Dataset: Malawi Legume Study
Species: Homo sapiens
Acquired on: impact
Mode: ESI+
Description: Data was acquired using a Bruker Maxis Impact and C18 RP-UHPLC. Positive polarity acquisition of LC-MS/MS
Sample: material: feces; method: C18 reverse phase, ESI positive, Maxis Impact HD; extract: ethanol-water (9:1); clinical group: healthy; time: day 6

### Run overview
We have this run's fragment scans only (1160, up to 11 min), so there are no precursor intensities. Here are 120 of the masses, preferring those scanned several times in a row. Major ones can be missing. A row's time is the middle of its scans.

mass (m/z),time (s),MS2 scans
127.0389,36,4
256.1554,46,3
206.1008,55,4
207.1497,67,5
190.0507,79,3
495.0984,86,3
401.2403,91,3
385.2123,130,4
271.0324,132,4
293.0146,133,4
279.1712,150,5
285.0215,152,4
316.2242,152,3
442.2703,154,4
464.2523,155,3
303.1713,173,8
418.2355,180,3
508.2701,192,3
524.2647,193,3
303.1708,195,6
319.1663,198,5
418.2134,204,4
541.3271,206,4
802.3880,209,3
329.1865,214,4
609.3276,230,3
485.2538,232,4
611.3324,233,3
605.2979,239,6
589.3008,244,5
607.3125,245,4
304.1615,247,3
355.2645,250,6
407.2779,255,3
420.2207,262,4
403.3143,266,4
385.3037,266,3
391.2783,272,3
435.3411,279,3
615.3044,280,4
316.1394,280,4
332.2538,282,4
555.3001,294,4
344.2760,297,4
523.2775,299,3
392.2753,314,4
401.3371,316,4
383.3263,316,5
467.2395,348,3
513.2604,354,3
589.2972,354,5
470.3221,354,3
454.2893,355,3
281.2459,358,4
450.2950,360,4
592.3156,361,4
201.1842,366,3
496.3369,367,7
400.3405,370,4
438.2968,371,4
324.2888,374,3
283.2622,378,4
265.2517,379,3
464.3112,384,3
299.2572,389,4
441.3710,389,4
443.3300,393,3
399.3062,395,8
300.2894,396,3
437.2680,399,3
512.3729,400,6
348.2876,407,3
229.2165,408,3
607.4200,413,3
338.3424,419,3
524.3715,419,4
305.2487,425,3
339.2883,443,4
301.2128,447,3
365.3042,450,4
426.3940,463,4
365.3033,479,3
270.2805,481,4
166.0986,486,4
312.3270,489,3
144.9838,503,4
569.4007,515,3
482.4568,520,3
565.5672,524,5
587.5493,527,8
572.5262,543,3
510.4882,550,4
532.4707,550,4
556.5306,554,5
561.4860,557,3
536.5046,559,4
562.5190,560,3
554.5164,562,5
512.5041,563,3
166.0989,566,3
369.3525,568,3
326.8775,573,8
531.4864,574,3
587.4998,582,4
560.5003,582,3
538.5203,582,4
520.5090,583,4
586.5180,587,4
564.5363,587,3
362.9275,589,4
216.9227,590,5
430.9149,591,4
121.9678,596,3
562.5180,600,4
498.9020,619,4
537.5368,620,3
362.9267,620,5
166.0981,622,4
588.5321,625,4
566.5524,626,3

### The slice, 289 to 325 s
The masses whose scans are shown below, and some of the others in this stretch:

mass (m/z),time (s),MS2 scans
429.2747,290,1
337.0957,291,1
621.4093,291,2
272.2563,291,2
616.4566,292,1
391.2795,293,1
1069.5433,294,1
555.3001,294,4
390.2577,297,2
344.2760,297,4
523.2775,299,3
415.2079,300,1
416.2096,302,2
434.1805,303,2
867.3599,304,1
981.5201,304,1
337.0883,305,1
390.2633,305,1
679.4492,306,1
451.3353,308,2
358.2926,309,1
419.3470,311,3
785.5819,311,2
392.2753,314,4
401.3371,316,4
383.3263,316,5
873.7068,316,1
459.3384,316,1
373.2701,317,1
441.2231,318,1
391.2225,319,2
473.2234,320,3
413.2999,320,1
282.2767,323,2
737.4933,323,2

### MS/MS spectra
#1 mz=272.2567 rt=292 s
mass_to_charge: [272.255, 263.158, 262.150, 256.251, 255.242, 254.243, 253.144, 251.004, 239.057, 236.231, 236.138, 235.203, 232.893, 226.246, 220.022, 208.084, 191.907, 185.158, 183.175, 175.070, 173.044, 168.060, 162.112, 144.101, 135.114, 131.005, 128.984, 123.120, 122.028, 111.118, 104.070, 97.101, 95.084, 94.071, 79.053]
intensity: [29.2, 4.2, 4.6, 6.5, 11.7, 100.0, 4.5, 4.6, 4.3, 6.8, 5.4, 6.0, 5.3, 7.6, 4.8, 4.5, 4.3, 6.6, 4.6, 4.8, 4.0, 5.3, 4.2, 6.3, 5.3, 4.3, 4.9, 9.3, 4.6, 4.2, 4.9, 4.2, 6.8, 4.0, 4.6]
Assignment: Composition C16H34NO2+; not identified further. A better scan would help confirm this.

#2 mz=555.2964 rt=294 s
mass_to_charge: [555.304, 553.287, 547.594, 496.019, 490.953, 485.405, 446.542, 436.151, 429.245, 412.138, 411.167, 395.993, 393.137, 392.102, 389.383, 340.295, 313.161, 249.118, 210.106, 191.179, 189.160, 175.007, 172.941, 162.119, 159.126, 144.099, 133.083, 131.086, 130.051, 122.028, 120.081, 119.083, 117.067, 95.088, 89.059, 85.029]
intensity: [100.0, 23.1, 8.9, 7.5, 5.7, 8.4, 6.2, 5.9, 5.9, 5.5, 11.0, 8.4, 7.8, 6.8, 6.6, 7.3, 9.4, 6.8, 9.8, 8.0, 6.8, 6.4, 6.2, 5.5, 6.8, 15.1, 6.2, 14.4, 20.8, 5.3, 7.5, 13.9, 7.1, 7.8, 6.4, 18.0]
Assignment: Small ions: 131.086 C10H11+, 120.081 C8H10N+, 89.059 C4H9O2+, 85.029 C4H5O2+. Often a marker: 120.081 (phenylalanine immonium), 89.059 (polyethylene glycol unit); isomers are possible. No formula scored well. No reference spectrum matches.

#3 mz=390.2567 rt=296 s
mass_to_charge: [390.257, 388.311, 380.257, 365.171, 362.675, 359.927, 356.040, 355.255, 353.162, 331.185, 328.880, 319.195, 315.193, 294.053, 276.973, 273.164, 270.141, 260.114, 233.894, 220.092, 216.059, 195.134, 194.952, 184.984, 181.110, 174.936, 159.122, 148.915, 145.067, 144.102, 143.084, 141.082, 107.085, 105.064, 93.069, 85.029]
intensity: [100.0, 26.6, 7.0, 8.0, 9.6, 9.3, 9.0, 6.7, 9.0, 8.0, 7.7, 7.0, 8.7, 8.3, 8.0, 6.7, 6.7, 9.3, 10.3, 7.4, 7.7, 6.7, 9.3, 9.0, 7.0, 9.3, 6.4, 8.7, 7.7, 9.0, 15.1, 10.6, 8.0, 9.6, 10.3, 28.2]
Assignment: Neutral losses: C3H9N to 331.185. Small ions: 107.085 C8H11+, 85.029 C4H5O2+. No formula scored well. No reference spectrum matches.

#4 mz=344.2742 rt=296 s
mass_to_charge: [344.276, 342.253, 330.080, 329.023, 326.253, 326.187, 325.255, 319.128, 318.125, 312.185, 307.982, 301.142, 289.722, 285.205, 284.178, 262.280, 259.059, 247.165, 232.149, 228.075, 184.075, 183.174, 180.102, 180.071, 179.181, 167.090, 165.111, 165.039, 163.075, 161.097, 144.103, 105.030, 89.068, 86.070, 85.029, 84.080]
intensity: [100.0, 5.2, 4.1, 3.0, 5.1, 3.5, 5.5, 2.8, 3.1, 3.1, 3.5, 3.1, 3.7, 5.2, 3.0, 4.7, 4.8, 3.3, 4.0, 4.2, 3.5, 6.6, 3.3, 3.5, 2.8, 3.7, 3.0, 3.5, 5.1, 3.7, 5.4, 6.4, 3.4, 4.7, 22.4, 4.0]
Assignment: Small ions: 86.070 C3H8N3+, 85.029 C4H5O2+, 84.080 C5H10N+. Often a marker: 84.080 (lysine or pipecolate immonium); isomers are possible. No formula scored well. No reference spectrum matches.

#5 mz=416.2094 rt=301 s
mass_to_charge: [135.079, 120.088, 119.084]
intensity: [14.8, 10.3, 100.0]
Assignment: Ion formula probably C23H30NO6+. A better scan would help confirm this.

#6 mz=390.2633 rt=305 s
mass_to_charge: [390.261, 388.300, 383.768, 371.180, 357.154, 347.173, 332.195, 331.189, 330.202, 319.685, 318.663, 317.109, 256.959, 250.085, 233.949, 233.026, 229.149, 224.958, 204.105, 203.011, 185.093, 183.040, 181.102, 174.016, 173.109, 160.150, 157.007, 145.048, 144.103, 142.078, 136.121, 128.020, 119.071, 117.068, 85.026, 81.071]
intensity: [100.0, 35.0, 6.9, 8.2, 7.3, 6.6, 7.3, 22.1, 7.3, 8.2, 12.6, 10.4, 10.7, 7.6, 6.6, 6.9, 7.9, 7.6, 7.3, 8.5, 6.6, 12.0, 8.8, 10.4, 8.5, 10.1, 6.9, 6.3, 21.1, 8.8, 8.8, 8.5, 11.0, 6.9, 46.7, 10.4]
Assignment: Ion formula probably C23H36NO4+.

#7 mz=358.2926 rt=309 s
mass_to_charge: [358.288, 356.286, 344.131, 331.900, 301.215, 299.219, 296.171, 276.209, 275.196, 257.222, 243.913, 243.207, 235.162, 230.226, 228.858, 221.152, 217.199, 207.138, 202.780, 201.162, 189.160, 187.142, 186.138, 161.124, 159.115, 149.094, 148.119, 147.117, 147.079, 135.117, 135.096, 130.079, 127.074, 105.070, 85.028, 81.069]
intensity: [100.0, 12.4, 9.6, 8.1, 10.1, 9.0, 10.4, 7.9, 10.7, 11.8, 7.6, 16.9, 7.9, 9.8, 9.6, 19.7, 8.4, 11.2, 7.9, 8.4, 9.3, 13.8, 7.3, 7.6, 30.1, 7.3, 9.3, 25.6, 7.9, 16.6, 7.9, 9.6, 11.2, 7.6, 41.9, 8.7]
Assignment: Neutral losses: C3H9N to 299.219. Small ions: 147.117 C11H15+, 135.117 C10H15+, 105.070 C8H9+. No formula scored well. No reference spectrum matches.

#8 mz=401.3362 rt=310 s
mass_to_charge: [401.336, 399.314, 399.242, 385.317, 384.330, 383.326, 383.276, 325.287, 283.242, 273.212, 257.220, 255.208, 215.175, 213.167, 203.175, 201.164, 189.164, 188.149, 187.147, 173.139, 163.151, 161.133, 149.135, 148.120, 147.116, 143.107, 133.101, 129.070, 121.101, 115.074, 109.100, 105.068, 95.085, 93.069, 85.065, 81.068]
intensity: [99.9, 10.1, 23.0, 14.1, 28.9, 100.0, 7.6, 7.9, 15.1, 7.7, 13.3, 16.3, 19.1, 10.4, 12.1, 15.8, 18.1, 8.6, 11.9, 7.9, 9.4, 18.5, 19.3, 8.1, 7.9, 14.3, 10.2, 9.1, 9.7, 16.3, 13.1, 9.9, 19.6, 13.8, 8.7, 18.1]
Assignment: Neutral losses: H2O to 383.326. Tentative formulas, best first: C22H45N2O4+, score 0.55. Top candidate: [M+H]+ of C22H44N2O4. Under C22H45N2O4+: fragment formulas: 383.326 C22H43N2O3+, 325.287 C19H37N2O2+, 283.242 C21H31+, 255.208 C14H27N2O2+, 215.175 C11H23N2O2+, 203.175 C10H23N2O2+, 201.164 C15H21+, 189.164 C14H21+, 161.133 C12H17+, 147.116 C11H15+, 143.107 C8H15O2+, 133.101 C10H13+, 129.070 C10H9+, 121.101 C9H13+, 109.100 C8H13+, 95.085 C7H11+, 93.069 C7H9+, 85.065 C5H9O+. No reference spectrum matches.

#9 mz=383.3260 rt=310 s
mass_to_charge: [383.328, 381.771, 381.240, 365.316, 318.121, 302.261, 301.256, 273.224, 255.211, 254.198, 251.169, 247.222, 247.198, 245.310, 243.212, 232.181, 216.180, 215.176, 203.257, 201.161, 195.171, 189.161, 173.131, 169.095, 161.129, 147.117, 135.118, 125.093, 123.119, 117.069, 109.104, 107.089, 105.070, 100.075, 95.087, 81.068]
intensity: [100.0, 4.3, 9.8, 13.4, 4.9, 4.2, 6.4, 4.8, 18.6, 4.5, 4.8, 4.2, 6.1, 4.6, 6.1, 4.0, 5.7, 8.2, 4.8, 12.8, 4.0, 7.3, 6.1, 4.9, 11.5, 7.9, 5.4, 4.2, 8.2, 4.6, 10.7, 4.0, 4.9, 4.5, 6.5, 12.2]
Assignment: Neutral losses: H2O to 365.316. Tentative formulas, best first: C22H43N2O3+, score 0.83. Top candidate: [M+H]+ of C22H42N2O3. Under C22H43N2O3+: fragment formulas: 365.316 C22H41N2O2+, 255.211 C19H27+, 215.176 C11H23N2O2+, 201.161 C10H21N2O2+, 189.161 C9H21N2O2+, 161.129 C7H17N2O2+, 147.117 C11H15+, 135.118 C10H15+, 117.069 C9H9+, 105.070 C8H9+, 100.075 C5H10NO+, 95.087 C7H11+. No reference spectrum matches.

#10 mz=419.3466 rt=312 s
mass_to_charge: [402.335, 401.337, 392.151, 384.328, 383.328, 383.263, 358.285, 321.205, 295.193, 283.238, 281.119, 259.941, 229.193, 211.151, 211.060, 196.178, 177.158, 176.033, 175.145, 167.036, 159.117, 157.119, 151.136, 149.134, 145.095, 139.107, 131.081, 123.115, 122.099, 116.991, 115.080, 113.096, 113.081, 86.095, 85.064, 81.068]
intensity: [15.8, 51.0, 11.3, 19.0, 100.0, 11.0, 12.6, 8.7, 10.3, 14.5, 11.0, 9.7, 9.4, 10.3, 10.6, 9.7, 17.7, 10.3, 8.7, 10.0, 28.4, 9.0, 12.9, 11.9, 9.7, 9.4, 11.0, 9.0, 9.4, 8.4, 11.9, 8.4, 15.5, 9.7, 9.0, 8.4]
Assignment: Neutral losses: H2O to 401.337. Small ions: 159.117 C12H15+, 149.134 C11H17+. Tentative formulas, best first: C22H47N2O5+, score 0.31. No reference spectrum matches.

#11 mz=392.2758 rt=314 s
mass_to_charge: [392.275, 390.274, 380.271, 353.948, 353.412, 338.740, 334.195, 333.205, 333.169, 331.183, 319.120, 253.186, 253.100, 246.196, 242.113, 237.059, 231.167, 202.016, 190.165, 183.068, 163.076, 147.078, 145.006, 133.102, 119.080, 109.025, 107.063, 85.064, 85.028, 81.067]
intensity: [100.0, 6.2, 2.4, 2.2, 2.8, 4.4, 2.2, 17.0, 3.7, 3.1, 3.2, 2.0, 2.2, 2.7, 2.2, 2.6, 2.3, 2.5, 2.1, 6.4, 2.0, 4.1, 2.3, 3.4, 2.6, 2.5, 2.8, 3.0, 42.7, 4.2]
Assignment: Composition C21H39NNaO4+; not identified further. This ion alone may not settle the call. Estimated probability 0.93.
Assigned peaks:
85.028 = C4H5O2+
85.064 = C5H9O+
133.102 = C10H13+
147.078 = C8H12NaO+
163.076 = C10H11O2+
333.205 = C18H30NaO4+ loss of C3H9N
392.275 = C21H39NNaO4+ (precursor)

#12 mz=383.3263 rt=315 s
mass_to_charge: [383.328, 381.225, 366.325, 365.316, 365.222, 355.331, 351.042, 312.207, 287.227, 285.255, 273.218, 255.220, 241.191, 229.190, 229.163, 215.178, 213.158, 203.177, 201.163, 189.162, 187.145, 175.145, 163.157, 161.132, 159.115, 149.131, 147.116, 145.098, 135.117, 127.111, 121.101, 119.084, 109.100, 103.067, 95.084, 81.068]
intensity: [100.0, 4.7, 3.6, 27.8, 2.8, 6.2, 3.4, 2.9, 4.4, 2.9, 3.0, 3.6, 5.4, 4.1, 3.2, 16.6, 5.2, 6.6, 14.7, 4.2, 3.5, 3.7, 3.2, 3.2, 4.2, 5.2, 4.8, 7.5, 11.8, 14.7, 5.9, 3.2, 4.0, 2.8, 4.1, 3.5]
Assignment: Level 4: C22H43N2O3+.
Assigned peaks:
109.100 = C8H13+
121.101 = C9H13+
127.111 = C8H15O+
135.117 = C10H15+
145.098 = C6H13N2O2+
147.116 = C11H15+
161.132 = C12H17+
175.145 = C8H19N2O2+
187.145 = C9H19N2O2+
201.163 = C15H21+
203.177 = C10H23N2O2+
213.158 = C11H21N2O2+
229.190 = C12H25N2O2+
241.191 = C13H25N2O2+
273.218 = C14H29N2O3+
285.255 = C16H33N2O2+ loss of C6H10O
355.331 = C21H43N2O2+ loss of CO
365.316 = C22H41N2O2+ loss of H2O
383.328 = C22H43N2O3+ (precursor)

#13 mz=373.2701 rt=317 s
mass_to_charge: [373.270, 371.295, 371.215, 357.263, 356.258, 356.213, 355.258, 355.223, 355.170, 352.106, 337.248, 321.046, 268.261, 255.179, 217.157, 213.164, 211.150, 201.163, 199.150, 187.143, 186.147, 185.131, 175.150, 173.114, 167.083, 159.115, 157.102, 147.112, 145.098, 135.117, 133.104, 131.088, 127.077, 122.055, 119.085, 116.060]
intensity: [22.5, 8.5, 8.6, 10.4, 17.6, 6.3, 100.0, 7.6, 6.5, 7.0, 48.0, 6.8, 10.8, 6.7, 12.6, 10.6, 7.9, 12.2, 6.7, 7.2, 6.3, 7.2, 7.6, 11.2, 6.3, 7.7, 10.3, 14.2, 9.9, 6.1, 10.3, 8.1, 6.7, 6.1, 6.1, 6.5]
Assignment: Tentatively Lipoxamycin, CC(C)CCCC(=O)CCCCCCC(=O)CCN(O)C(=O)C(N)CO (C19H36N2O5, [M+H]+). Estimated probability 0.50.
Candidates for C19H36N2O5 [M+H]+, with the chance of each:
Lipoxamycin, CC(C)CCCC(=O)CCCCCCC(=O)CCN(O)C(=O)C(N)CO (50%)
not listed (50%)
Assigned peaks:
119.085 = C9H11+
135.117 = C10H15+
145.098 = C6H13N2O2+
147.112 = C6H15N2O2+
157.102 = C12H13+
167.083 = C8H11N2O2+
175.150 = C13H19+
187.143 = C9H19N2O2+
201.163 = C15H21+
211.150 = C16H19+
213.164 = C16H21+
337.248 = C19H33N2O3+ loss of 2 H2O
355.258 = C19H35N2O4+ loss of H2O
373.270 = C19H37N2O5+ (precursor)

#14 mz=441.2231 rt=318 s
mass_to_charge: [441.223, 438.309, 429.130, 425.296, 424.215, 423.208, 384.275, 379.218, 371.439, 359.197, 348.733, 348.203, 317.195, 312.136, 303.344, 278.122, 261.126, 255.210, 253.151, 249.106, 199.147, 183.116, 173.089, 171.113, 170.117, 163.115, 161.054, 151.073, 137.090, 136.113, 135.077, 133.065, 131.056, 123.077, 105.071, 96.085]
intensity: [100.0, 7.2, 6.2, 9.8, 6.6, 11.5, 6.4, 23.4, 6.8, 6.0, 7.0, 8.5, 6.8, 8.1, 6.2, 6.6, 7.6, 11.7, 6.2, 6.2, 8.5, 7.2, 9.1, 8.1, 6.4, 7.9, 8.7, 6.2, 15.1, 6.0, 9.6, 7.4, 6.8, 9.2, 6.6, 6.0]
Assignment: Small ions: 136.113 C9H14N+. No formula scored well. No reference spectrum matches.

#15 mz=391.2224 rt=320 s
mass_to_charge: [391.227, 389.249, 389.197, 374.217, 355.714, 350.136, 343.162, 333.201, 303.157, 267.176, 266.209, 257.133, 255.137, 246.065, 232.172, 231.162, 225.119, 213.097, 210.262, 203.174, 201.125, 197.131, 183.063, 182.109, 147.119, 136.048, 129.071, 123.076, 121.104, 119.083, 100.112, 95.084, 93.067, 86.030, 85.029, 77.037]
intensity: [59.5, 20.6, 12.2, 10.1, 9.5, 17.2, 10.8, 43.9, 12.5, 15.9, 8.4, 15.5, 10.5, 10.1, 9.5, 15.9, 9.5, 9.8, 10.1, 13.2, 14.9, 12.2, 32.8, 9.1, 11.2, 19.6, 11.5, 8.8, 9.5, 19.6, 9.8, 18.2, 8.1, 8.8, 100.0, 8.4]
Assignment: Small ions: 129.071 C10H9+, 100.112 C6H14N+, 85.029 C4H5O2+. No formula scored well. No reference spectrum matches.

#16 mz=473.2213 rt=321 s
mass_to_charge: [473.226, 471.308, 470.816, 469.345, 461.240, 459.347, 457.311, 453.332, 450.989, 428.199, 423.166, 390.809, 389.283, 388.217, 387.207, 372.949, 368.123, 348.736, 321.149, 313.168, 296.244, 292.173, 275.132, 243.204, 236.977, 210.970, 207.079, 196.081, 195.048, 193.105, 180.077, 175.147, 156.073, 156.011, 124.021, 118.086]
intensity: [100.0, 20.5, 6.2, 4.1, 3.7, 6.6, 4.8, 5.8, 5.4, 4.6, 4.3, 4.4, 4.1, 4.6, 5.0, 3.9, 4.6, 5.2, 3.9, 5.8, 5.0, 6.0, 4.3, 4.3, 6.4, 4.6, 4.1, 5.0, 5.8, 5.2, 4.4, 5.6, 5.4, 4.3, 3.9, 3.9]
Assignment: Neutral losses: CH3NO to 428.199. Small ions: 118.086 C5H12NO2+. No formula scored well. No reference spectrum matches.

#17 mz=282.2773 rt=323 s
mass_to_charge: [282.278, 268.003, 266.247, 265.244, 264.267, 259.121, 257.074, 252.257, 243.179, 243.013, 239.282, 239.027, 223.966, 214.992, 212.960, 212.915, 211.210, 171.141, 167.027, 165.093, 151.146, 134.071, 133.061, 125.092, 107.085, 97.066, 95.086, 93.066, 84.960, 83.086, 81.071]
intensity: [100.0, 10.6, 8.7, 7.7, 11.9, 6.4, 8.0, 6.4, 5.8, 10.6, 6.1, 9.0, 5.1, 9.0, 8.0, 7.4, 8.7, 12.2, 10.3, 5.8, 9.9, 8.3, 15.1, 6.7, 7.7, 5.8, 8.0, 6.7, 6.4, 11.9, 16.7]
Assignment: Ion formula probably C18H36NO+. A better scan would help confirm this.

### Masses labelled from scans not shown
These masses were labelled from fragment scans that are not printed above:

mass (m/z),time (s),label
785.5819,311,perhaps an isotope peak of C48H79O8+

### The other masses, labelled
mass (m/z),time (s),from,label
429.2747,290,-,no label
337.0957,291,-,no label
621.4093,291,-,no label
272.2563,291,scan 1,probably C16H34NO2+
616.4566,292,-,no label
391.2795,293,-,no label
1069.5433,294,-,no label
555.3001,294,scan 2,no label
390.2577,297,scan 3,no label
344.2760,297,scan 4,no label
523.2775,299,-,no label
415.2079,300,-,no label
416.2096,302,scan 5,tentatively C23H30NO6+
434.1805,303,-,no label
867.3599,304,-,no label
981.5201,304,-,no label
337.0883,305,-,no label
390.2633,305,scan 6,tentatively C23H36NO4+
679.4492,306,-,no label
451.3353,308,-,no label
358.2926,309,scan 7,no label
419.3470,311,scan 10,no label
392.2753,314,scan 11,probably C21H39NNaO4+
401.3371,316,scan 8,no label
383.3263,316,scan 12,C22H43N2O3+
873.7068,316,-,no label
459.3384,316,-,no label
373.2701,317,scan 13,"tentatively Lipoxamycin, C19H36N2O5 [M+H]+"
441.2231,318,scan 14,no label
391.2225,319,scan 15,no label
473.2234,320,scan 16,no label
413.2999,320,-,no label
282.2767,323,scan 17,tentatively C18H36NO+
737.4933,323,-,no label